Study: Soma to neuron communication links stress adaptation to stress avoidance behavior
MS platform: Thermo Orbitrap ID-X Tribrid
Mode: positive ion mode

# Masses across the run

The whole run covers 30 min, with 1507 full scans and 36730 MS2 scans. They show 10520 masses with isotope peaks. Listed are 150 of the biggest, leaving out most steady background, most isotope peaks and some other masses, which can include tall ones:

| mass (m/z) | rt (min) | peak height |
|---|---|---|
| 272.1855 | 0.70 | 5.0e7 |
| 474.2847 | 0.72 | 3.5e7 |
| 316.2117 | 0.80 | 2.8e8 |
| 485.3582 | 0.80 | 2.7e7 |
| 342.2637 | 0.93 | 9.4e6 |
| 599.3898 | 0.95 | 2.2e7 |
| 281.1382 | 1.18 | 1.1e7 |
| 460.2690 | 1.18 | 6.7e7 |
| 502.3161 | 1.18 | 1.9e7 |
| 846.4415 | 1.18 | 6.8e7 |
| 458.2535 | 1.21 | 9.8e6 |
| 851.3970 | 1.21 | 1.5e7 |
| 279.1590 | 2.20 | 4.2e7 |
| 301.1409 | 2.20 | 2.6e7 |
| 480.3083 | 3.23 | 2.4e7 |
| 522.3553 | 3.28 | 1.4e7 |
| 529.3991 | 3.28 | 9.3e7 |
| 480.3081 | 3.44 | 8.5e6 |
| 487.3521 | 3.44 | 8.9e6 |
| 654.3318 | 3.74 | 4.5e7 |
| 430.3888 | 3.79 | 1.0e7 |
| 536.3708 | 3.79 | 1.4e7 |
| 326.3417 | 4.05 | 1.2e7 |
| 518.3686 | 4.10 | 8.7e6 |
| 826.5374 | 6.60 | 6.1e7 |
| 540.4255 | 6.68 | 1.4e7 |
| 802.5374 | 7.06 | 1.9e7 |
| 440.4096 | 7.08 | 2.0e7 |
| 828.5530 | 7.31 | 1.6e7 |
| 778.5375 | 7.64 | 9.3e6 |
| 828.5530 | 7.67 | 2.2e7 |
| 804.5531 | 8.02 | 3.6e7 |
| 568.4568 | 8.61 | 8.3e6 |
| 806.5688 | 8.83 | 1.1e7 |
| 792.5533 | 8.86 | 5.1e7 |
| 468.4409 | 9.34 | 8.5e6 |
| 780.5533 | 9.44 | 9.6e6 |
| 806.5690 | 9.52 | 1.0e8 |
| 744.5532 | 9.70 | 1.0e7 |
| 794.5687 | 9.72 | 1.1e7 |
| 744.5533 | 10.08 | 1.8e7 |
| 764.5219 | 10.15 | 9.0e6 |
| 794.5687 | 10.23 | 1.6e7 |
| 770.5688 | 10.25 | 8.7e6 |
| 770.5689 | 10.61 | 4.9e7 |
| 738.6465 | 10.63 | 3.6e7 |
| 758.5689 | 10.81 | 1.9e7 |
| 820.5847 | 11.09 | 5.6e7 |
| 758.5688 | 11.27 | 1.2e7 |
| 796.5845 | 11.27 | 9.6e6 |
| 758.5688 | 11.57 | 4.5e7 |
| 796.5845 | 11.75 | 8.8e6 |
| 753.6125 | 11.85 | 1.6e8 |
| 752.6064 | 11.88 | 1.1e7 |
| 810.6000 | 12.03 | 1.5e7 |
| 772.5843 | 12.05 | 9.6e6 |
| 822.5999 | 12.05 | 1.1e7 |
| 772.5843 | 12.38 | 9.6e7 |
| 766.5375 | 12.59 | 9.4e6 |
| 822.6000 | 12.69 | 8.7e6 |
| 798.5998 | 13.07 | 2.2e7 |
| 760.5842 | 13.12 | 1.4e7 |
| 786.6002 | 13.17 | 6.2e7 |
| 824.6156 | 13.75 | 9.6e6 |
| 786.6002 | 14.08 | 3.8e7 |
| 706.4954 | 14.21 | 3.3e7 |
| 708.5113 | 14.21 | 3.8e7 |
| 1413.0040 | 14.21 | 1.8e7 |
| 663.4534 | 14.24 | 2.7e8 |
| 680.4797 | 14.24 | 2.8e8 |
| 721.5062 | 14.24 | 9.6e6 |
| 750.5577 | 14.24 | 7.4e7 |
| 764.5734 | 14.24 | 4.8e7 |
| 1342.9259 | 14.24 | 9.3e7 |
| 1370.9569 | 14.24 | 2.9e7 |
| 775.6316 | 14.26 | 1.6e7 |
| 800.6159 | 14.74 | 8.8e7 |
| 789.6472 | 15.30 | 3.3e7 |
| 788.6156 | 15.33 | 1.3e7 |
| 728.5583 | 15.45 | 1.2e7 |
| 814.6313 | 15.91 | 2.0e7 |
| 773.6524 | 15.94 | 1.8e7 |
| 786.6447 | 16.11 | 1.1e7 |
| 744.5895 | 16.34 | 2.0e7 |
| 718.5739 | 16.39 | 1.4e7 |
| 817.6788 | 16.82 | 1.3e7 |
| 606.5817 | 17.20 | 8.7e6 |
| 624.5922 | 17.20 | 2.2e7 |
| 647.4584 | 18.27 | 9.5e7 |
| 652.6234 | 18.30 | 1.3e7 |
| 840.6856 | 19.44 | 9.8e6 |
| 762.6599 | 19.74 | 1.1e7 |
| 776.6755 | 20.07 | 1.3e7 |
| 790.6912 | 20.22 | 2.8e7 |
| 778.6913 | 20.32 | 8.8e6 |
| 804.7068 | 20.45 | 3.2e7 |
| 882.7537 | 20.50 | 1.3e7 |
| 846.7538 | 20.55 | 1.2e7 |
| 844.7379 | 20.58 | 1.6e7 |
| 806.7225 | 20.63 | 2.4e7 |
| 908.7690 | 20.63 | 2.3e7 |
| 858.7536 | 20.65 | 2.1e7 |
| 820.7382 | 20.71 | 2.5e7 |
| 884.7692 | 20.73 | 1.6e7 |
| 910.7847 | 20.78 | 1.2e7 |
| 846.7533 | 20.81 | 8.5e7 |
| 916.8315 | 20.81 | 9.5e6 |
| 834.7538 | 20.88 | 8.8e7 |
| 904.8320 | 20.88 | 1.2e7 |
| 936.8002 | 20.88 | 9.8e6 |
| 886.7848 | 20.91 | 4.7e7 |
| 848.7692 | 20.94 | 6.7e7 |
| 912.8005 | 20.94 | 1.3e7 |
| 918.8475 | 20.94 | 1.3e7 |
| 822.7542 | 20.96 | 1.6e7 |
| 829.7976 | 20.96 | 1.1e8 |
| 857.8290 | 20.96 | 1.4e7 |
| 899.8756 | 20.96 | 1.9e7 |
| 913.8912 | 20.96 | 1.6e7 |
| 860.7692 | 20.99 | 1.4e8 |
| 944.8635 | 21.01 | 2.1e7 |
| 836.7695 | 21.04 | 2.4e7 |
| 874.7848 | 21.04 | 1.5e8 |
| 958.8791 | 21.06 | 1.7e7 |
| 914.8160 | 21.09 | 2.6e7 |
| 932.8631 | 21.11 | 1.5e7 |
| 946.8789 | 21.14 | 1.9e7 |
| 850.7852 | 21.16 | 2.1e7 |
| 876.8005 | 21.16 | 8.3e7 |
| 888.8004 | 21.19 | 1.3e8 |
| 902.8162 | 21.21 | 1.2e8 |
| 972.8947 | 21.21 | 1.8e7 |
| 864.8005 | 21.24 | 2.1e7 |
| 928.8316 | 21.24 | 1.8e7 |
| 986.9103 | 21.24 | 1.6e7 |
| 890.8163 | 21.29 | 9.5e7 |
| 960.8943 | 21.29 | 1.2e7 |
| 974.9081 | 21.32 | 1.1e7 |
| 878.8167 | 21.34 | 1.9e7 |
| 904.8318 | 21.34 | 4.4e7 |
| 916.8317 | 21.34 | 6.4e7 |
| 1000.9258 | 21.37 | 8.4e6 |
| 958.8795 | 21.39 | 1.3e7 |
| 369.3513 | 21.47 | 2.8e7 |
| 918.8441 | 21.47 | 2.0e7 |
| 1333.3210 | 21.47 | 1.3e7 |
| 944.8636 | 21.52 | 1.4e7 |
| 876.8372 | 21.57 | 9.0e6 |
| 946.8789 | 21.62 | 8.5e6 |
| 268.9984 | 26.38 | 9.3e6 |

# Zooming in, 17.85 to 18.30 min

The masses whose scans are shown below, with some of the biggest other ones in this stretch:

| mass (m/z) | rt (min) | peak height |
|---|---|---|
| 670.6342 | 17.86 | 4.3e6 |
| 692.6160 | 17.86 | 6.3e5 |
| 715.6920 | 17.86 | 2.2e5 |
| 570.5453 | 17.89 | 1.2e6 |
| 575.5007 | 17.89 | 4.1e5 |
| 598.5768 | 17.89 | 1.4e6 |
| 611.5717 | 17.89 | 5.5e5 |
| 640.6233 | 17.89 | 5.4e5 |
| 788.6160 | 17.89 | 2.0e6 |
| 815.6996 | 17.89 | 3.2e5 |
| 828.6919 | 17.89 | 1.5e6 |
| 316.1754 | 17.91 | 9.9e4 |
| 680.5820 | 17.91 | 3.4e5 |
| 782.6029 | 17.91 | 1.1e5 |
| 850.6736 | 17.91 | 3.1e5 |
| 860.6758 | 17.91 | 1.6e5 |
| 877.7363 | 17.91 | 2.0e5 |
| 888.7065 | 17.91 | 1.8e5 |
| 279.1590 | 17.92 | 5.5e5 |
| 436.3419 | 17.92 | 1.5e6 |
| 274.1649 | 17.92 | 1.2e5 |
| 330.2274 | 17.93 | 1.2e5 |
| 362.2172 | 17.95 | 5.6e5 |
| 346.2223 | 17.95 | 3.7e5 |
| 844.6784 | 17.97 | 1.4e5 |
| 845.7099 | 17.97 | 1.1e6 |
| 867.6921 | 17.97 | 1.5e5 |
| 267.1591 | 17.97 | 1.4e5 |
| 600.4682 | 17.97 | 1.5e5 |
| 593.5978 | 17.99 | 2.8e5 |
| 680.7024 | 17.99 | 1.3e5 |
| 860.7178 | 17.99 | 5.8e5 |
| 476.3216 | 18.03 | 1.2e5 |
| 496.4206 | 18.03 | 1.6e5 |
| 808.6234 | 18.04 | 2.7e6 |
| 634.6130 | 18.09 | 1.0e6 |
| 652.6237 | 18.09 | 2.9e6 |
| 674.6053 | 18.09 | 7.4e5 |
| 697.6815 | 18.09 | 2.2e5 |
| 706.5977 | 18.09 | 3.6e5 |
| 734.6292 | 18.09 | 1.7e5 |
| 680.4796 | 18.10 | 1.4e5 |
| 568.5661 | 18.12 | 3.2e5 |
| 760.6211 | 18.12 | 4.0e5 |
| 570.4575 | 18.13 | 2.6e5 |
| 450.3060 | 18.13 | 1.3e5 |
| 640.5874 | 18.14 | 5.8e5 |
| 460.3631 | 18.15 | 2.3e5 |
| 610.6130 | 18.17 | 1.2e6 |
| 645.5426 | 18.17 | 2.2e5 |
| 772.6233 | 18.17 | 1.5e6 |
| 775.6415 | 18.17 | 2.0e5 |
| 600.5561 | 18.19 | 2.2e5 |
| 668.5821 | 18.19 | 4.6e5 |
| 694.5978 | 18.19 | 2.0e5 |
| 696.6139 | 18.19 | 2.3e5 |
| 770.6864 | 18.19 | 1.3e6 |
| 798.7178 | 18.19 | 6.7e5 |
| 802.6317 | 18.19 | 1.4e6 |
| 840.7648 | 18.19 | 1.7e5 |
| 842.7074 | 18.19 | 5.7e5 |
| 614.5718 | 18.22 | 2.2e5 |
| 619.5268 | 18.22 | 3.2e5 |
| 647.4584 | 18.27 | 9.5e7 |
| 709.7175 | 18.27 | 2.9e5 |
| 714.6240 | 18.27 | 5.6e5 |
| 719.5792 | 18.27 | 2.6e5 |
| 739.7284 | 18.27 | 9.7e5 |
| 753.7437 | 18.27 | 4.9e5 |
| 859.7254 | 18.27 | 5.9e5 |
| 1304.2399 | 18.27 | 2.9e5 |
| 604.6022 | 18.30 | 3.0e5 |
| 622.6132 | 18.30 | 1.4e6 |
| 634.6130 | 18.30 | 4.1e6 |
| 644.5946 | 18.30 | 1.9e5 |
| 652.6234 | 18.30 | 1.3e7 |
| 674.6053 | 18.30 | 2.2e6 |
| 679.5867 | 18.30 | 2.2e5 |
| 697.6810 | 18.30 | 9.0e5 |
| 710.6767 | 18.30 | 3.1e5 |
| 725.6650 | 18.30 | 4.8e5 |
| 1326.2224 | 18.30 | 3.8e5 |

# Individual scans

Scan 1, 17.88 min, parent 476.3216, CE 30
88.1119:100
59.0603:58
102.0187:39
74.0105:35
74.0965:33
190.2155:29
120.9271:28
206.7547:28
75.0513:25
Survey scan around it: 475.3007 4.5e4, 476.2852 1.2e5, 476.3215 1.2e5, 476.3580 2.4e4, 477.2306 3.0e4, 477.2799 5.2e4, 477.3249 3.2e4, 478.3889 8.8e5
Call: Low-mass fragments fit 102.0187 C3H4NO3+, 88.1119 C5H14N+, 74.0965 C4H12N+, 59.0603 C2H7N2+. No confident formula. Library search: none. The spectrum may be mixed.

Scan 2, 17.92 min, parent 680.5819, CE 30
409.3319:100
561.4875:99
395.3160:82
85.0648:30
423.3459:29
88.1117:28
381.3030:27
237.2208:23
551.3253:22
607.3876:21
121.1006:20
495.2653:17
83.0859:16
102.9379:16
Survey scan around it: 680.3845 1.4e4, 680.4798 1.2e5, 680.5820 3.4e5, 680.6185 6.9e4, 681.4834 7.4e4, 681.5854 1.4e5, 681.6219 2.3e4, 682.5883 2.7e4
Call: Ion formula C41H78NO6+; adduct and structure open. Confidence 0.97. Likely class: Glycerolipids.
Annotated peaks:
- 83.0859 C6H11+
- 85.0648 C5H9O+
- 121.1006 C9H13+
- 237.2208 C16H29O+
- 395.3160 C24H43O4+
- 423.3459 C26H47O4+
- 561.4875 C36H65O4+

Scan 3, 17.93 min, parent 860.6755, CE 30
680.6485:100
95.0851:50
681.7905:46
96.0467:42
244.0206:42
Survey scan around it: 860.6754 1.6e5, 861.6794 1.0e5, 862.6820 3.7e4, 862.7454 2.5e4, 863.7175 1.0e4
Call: Ion formula probably C55H90NO6+. A better scan would help confirm this.

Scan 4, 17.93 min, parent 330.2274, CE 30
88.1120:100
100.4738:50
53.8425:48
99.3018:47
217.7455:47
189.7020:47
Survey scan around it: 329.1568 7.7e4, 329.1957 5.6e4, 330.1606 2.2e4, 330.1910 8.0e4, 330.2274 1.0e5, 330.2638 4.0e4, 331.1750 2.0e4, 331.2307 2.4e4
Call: Ion formula probably C17H32NO5+. A better scan would help confirm this. Much of the strong signal is not assigned to this ion. The spectrum may be mixed.

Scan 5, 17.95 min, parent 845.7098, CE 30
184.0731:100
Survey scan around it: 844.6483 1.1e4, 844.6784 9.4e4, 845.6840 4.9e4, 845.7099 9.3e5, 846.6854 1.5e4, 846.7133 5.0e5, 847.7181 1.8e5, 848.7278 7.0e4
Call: Ion formula probably C48H98N2O7P+. Confidence 0.71.
Annotated peaks:
- 184.0731 C5H15NO4P+

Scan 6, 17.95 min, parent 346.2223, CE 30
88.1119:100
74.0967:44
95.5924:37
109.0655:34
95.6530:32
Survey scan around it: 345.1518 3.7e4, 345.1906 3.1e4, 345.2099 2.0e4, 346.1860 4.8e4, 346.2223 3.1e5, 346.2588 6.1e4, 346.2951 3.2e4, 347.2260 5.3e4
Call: Ion formula C17H32NO6+; adduct and structure open. A better scan would help confirm this. Confidence 0.91.
Annotated peaks:
- 74.0967 C4H12N+
- 88.1119 C5H14N+
- 109.0655 C7H9O+

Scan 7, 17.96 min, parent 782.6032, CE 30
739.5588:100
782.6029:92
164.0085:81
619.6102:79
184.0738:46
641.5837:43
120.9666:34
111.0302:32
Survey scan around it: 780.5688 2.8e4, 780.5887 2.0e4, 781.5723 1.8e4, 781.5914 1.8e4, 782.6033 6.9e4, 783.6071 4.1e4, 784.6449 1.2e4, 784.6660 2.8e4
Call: Ion formula C43H86NNaO7P+; adduct and structure open. Confidence 0.96. Likely class: Glycerophospholipids.
Annotated peaks:
- 164.0085 C2H8NNaO4P+
- 641.5837 C41H78NaO3+
- 739.5588 C41H81NaO7P+ (loss of C2H5N)
- 782.6029 C43H86NNaO7P+ precursor

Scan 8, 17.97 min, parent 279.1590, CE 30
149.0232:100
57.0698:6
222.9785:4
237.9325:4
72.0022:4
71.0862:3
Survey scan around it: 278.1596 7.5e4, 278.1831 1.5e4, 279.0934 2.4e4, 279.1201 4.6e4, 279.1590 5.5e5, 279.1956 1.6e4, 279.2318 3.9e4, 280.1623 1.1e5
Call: Tentatively Diisobutyl phthalate, CC(C)COC(=O)c1ccccc1C(=O)OCC(C)C or a related isomer (C16H22O4, [M+H]+). Confidence 0.52. Likely class: Benzene and substituted derivatives.
Annotated peaks:
- 57.0698 C4H9+
- 149.0232 C8H5O3+
Structure candidates for C16H22O4 [M+H]+, most likely first:
- Diisobutyl phthalate, CC(C)COC(=O)c1ccccc1C(=O)OCC(C)C (45%)
- Dibutyl phthalate, CCCCOC(=O)c1ccccc1C(=O)OCCCC (9%)
- MEHP, CCCCC(CC)COC(=O)c1ccccc1C(=O)O (8%)
- Octyl hydrogen phthalate, CCCCCCCCOC(=O)c1ccccc1C(=O)O (5%)
- not listed (33%)

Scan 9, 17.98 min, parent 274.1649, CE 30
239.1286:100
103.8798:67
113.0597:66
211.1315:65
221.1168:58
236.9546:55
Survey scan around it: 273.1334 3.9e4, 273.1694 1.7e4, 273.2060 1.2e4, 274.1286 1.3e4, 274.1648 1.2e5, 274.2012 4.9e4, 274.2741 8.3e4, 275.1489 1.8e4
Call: Ion formula C13H24NO5+; adduct and structure open. A better scan would help confirm this. The spectrum may be mixed.

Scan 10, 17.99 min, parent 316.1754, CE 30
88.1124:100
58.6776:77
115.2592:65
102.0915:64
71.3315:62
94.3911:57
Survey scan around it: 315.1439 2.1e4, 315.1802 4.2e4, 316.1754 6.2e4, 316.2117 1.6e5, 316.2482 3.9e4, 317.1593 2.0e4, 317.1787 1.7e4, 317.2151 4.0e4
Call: Ion formula probably C15H26NO6+. Much of the strong signal is not assigned to this ion. The spectrum may be mixed.

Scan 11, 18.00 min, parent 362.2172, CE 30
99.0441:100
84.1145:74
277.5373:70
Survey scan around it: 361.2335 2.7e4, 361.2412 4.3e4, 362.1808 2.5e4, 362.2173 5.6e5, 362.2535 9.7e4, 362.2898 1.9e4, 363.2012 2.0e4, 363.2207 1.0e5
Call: Ion formula probably C17H32NO7+. A better scan would help confirm this. Much of the strong signal is not assigned to this ion.

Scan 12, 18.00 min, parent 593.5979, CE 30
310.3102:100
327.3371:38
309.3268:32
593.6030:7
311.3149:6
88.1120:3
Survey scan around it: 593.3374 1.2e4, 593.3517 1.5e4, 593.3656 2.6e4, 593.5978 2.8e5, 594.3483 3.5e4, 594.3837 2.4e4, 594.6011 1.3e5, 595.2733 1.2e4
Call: Ion formula C38H77N2O2+; adduct and structure open. Confidence 1.00. Likely class: Fatty Acyls.
Annotated peaks:
- 309.3268 C20H41N2+
- 310.3102 C20H40NO+
- 327.3371 C20H43N2O+
- 593.6030 C38H77N2O2+ precursor

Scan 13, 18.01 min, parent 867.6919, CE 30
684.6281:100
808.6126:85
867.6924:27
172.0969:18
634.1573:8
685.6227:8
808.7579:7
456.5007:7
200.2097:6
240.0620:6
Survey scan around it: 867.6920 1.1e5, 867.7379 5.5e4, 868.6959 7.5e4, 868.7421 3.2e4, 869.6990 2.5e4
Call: Ion formula probably C48H97N2NaO7P+. Another ion of the same compound would help confirm this. Confidence 0.68.
Annotated peaks:
- 172.0969 C8H14NO3+
- 684.6281 C45H82NO3+
- 867.6924 C48H97N2NaO7P+ precursor

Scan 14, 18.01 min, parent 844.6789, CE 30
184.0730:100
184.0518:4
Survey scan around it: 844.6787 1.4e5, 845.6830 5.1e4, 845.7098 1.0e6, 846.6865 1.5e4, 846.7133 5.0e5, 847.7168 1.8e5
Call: Level 3: PC 40:1 | C48H94NO8P | [M+H]+.
Annotated peaks:
- 184.0730 C5H15NO4P+

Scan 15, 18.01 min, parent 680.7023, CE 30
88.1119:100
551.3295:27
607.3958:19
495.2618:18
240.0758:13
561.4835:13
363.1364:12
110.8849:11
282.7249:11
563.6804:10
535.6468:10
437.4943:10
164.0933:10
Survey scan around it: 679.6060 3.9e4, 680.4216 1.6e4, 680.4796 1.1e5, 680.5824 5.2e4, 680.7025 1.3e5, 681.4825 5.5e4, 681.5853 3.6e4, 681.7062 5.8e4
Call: Low-mass fragments fit 88.1119 C5H14N+. Formula candidates: C43H90N3O2+, score 0.12. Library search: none. The spectrum may be mixed.

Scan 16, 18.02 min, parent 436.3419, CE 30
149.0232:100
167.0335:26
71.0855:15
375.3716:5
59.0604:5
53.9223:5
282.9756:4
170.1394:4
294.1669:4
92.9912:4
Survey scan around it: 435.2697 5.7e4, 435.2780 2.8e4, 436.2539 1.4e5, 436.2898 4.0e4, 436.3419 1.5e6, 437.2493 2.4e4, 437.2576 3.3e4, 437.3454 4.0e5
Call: Likely formula C26H42O4 ([M+NH4]+, ion C26H46NO4+). Confidence 0.92. Likely class: Benzene and substituted derivatives.
Annotated peaks:
- 71.0855 C5H11+
- 149.0232 C8H5O3+
- 167.0335 C8H7O4+
Structure candidates for C26H42O4 [M+NH4]+, most likely first:
- Dinonyl phthalate, CCCCCCCCCOC(=O)c1ccccc1C(=O)OCCCCCCCCC (11%)
- Octyl decyl phthalate, CCCCCCCCCCOC(=O)c1ccccc1C(=O)OCCCCCCCC (5%)
- 1-O-heptyl 2-O-undecyl benzene-1,2-dicarboxylate, CCCCCCCCCCCOC(=O)c1ccccc1C(=O)OCCCCCCC (4%)
- bis(2-ethylheptyl) benzene-1,2-dicarboxylate, CCCCCC(CC)COC(=O)c1ccccc1C(=O)OCC(CC)CCCCC (3%)
- not listed (77%)

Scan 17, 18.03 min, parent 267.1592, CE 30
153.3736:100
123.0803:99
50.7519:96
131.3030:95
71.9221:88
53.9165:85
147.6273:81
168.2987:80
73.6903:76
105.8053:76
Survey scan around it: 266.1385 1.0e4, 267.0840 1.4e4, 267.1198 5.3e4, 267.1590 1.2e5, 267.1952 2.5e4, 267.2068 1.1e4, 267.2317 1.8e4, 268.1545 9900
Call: Ion formula probably C15H23O4+. Much of the strong signal is not assigned to this ion. The spectrum may be mixed.

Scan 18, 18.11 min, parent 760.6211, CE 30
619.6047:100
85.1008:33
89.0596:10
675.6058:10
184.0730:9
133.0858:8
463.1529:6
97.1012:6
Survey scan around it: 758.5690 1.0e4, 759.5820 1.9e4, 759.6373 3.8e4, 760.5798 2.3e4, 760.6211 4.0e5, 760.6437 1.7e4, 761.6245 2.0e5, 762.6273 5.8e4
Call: Ion formula C43H87NO7P+; adduct and structure open.

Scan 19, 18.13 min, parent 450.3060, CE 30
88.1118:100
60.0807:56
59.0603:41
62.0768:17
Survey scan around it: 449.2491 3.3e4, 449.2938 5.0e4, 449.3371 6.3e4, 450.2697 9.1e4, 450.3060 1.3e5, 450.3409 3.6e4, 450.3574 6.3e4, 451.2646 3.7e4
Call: Ion formula probably C22H44NO8+. Another ion of the same compound would help confirm this. Confidence 0.72. The spectrum may be mixed.
Annotated peaks:
- 60.0807 C3H10N+
- 88.1118 C5H14N+

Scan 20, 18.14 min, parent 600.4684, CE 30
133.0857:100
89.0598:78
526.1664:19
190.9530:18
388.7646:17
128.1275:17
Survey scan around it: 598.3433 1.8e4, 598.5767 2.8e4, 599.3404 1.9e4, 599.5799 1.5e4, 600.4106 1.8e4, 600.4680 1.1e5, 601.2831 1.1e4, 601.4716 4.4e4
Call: Tentatively Polidocanol, CCCCCCCCCCCCOCCOCCOCCOCCOCCOCCOCCOCCOCCO or a related isomer (C30H62O10, [M+NH4]+). Confidence 0.56.
Annotated peaks:
- 89.0598 C4H9O2+
- 133.0857 C6H13O3+

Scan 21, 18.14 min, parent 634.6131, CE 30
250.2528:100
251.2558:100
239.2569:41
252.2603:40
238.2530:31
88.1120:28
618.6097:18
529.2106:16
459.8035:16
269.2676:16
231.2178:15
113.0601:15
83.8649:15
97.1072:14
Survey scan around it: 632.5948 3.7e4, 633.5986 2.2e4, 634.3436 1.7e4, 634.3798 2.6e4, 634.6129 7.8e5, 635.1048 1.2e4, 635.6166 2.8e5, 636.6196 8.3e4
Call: Likely formula C41H79NO3 ([M+H]+, ion C41H80NO3+). Much of the strong signal is not assigned to this ion.

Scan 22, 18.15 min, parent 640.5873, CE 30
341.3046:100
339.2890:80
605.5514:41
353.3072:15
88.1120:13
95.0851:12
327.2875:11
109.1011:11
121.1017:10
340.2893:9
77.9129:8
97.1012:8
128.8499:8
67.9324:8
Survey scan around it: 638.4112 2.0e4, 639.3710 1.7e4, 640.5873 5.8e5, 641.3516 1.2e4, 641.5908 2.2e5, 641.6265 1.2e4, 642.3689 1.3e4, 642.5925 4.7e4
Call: Ion formula C39H78NO5+; adduct and structure open. Confidence 1.00. Likely class: Glycerolipids.
Annotated peaks:
- 95.0851 C7H11+
- 97.1012 C7H13+
- 109.1011 C8H13+
- 121.1017 C9H13+
- 339.2890 C21H39O3+
- 341.3046 C21H41O3+

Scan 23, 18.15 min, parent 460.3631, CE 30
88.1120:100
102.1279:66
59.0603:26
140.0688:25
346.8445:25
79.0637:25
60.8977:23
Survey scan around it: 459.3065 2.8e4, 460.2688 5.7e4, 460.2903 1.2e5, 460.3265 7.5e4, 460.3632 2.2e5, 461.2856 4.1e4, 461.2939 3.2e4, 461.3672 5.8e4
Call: Ion formula probably C25H50NO6+. Confidence 0.64. The spectrum may be mixed.
Annotated peaks:
- 88.1120 C5H14N+
- 102.1279 C6H16N+

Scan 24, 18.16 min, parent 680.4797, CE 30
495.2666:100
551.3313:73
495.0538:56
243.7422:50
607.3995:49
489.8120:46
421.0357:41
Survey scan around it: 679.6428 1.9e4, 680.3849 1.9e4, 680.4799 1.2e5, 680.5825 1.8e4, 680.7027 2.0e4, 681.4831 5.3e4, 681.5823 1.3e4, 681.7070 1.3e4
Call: Ion formula probably C42H67NO4P+. Much of the strong signal is not assigned to this ion.

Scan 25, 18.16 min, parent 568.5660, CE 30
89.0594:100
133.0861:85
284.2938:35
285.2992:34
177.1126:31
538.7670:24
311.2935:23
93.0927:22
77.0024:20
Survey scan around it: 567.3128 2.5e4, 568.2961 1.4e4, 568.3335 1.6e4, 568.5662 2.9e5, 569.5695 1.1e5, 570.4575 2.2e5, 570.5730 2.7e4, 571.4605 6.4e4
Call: Ion formula probably C36H74NO3+. Confidence 0.89.
Annotated peaks:
- 284.2938 C18H38NO+
- 311.2935 C20H39O2+

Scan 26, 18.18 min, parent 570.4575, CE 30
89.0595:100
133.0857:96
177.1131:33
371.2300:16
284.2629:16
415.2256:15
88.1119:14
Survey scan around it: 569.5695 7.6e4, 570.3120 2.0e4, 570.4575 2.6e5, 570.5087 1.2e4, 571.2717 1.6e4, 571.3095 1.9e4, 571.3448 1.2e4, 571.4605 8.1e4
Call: Likely formula C29H60O9 ([M+NH4]+, ion C29H64NO9+). Confidence 0.94. Likely class: Organooxygen compounds.
Annotated peaks:
- 89.0595 C4H9O2+
- 133.0857 C6H13O3+
Structure candidates for C29H60O9 [M+NH4]+, most likely first:
- CCCCCCCCCCCC(C)OCCOCCOCCOCCOCCOCCOCCOCCO (26%)
- CCCCCCCCCCCCCOCCOCCOCCOCCOCCOCCOCCOCCO (14%)
- CCCCCCCCCCC(CC)OCCOCCOCCOCCOCCOCCOCCOCCO (in silico) (4%)
- CCCCCCC(CCCCCC)OCCOCCOCCOCCOCCOCCOCCOCCO (in silico) (3%)
- not listed (53%)

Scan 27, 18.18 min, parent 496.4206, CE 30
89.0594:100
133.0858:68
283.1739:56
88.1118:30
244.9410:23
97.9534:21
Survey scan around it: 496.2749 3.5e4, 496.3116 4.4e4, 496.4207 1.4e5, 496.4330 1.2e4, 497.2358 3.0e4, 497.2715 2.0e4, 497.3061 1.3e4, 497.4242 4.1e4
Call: Ion formula C26H58NO7+; adduct and structure open. Confidence 0.92.
Annotated peaks:
- 283.1739 C12H27O7+

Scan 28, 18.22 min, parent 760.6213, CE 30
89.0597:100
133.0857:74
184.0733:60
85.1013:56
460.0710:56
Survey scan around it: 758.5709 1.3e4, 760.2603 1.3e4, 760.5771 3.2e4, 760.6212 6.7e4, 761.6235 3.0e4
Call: ether phosphatidylcholine; PC O-35:1; C43H86NO7P; [M+H]+. Only the total of carbons and double bonds is known.
Annotated peaks:
- 85.1013 C6H13+
- 184.0733 C5H15NO4P+

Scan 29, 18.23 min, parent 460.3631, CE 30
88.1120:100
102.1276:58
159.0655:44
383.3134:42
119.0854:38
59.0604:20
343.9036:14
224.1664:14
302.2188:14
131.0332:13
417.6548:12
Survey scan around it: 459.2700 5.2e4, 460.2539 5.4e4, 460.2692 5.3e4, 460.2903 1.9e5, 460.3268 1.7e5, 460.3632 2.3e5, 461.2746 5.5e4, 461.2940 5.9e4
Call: Ion formula C25H50NO6+; adduct and structure open. Confidence 0.96.
Annotated peaks:
- 119.0854 C9H11+
- 131.0332 C5H7O4+
- 159.0655 C7H11O4+

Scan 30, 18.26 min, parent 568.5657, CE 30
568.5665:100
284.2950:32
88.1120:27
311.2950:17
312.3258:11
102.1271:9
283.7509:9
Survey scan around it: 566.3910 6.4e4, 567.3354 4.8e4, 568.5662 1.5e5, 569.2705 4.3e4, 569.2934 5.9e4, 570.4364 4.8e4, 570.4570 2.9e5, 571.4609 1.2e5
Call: Ion formula C36H74NO3+; adduct and structure open. Confidence 0.99.
Annotated peaks:
- 88.1120 C5H14N+
- 102.1271 C6H16N+
- 284.2950 C18H38NO+
- 312.3258 C20H42NO+
- 568.5665 C36H74NO3+ precursor

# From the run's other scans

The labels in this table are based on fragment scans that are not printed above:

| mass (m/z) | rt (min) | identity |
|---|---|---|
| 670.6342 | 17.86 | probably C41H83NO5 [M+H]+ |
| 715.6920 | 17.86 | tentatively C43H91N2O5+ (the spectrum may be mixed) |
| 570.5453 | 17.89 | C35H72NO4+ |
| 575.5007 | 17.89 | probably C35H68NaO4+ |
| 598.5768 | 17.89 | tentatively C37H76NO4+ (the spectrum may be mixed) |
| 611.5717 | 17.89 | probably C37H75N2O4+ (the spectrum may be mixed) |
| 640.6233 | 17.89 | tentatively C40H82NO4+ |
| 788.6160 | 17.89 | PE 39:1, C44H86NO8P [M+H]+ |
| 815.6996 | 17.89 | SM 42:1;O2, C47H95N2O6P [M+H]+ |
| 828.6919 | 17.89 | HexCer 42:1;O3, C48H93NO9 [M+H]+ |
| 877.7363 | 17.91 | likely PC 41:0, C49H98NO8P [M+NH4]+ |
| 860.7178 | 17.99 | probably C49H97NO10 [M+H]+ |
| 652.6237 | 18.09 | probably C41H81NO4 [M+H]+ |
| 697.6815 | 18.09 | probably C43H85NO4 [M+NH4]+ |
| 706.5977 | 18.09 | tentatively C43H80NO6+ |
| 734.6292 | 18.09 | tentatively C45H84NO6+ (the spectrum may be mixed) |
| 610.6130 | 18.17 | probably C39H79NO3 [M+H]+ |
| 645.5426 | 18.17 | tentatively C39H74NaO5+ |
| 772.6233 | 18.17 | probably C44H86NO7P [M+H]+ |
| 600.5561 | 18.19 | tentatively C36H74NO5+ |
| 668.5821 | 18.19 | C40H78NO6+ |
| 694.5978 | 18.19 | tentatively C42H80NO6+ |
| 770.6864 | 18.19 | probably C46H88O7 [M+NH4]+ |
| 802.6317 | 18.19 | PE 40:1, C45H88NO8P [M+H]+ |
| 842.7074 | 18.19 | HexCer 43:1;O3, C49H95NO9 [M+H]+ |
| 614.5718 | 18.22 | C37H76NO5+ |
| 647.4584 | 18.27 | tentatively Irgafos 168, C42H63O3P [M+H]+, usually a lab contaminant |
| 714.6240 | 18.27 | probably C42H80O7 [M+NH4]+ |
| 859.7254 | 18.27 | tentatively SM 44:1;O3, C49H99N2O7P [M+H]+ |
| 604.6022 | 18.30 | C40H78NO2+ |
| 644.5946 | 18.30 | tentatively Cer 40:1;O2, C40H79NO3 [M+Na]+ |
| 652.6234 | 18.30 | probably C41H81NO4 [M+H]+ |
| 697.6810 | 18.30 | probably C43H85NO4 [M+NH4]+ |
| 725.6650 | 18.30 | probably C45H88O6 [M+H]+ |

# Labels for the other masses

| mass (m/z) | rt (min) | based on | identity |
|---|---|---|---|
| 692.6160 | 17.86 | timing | probably [M+Na]+ of the molecule that gives 670.6342 (C41H83NO5) |
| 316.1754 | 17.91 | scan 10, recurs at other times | tentatively C15H26NO6+ (the spectrum may be mixed) (perhaps background, or a peak's tail) |
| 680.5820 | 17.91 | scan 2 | C41H78NO6+ |
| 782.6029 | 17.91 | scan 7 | C43H86NNaO7P+ |
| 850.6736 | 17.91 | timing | probably [M+Na]+ of the molecule that gives 828.6919 (HexCer 42:1;O3) |
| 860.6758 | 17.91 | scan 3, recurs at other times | tentatively C55H90NO6+ (perhaps background, or a peak's tail) |
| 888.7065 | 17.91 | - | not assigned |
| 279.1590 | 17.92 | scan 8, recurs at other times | tentatively Diisobutyl phthalate or an isomer, C16H22O4 [M+H]+, usually a lab contaminant (perhaps background, or a peak's tail) |
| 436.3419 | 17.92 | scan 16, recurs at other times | probably C26H42O4 [M+NH4]+ (perhaps background, or a peak's tail) |
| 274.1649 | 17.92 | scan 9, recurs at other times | probably C13H24NO5+ (the spectrum may be mixed) (perhaps background, or a peak's tail) |
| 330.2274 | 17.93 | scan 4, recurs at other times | tentatively C17H32NO5+ (the spectrum may be mixed) (perhaps background, or a peak's tail) |
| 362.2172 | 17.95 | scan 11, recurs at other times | tentatively C17H32NO7+ (the spectrum may be mixed) (perhaps background, or a peak's tail) |
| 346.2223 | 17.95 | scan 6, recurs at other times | probably C17H32NO6+ (perhaps background, or a peak's tail) |
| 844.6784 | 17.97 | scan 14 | PC 40:1, C48H94NO8P [M+H]+ |
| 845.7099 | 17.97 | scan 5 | tentatively C48H98N2O7P+ |
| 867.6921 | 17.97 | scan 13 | tentatively C48H97N2NaO7P+ |
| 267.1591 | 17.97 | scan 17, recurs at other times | tentatively C15H23O4+ (the spectrum may be mixed) (perhaps background, or a peak's tail) |
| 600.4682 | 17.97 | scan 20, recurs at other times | tentatively Polidocanol or an isomer, C30H62O10 [M+NH4]+, usually a lab contaminant (perhaps background, or a peak's tail) |
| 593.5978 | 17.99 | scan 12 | C38H77N2O2+ |
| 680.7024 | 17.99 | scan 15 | not assigned |
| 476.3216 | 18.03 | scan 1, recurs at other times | not assigned (perhaps background, or a peak's tail) |
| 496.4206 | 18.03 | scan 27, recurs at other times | C26H58NO7+ (perhaps background, or a peak's tail) |
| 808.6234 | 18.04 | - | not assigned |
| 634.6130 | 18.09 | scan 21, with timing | probably [M+H-H2O]+ of the molecule that gives 652.6237 (C41H81NO4) |
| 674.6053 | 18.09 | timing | probably [M+Na]+ of the molecule that gives 652.6237 (C41H81NO4) |
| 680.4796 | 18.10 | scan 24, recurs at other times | tentatively C42H67NO4P+ (the spectrum may be mixed) (perhaps background, or a peak's tail) |
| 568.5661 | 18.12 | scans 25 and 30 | tentatively C36H74NO3+ |
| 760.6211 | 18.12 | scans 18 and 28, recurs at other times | PC O-35:1, C43H86NO7P [M+H]+ (perhaps background, or a peak's tail) |
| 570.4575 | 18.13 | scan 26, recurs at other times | probably C29H60O9 [M+NH4]+ (perhaps background, or a peak's tail) |
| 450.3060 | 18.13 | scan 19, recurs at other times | tentatively C22H44NO8+ (the spectrum may be mixed) (perhaps background, or a peak's tail) |
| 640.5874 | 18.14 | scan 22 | C39H78NO5+ |
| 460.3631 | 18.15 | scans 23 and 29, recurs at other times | tentatively C25H50NO6+ (the spectrum may be mixed) (perhaps background, or a peak's tail) |
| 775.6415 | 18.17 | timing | probably [M+Na]+ of the molecule that gives 770.6864 (C46H88O7) |
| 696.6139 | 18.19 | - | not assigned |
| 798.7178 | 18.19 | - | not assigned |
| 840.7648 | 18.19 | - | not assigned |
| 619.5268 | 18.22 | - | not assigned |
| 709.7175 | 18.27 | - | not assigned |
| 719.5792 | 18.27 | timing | probably [M+Na]+ of the molecule that gives 714.6240 (C42H80O7) |
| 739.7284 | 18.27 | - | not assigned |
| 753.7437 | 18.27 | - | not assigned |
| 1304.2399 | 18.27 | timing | probably [2M+H]+ of the molecule that gives 652.6234 (C41H81NO4) |
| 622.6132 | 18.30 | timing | probably [M+H]+ of the molecule that gives 644.5946 (tentatively Cer 40:1;O2) |
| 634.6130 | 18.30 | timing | probably [M+H-H2O]+ of the molecule that gives 652.6234 (C41H81NO4) |
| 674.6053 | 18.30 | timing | probably [M+Na]+ of the molecule that gives 652.6234 (C41H81NO4) |
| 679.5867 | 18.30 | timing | probably [M+H-H2O]+ of the molecule that gives 714.6240 (C42H80O7) |
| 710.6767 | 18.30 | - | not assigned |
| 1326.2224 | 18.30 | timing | probably [2M+Na]+ of the molecule that gives 652.6234 (C41H81NO4) |

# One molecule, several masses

- At 17.86 min, 2 masses probably come from one molecule, C41H83NO5: 670.6342 [M+H]+ and 692.6160 [M+Na]+.
- At 17.89 min, 2 masses probably come from one molecule, HexCer 42:1;O3 (C48H93NO9): 828.6919 [M+H]+ and 850.6736 [M+Na]+.
- At 18.09 min, 3 masses probably come from one molecule, C41H81NO4: 652.6237 [M+H]+, 674.6053 [M+Na]+ and 634.6130 [M+H-H2O]+.
- At 18.19 min, 2 masses probably come from one molecule, C46H88O7: 770.6864 [M+NH4]+ and 775.6415 [M+Na]+.
- At 18.27 min, 3 masses probably come from one molecule, C42H80O7: 714.6240 [M+NH4]+, 719.5792 [M+Na]+ and 679.5867 [M+H-H2O]+.
- At 18.30 min, 2 masses probably come from one molecule, tentatively Cer 40:1;O2 (C40H79NO3): 644.5946 [M+Na]+ and 622.6132 [M+H]+.
- At 18.30 min, 5 masses probably come from one molecule, C41H81NO4: 652.6234 [M+H]+, 674.6053 [M+Na]+, 634.6130 [M+H-H2O]+, 1304.2399 [2M+H]+ and 1326.2224 [2M+Na]+.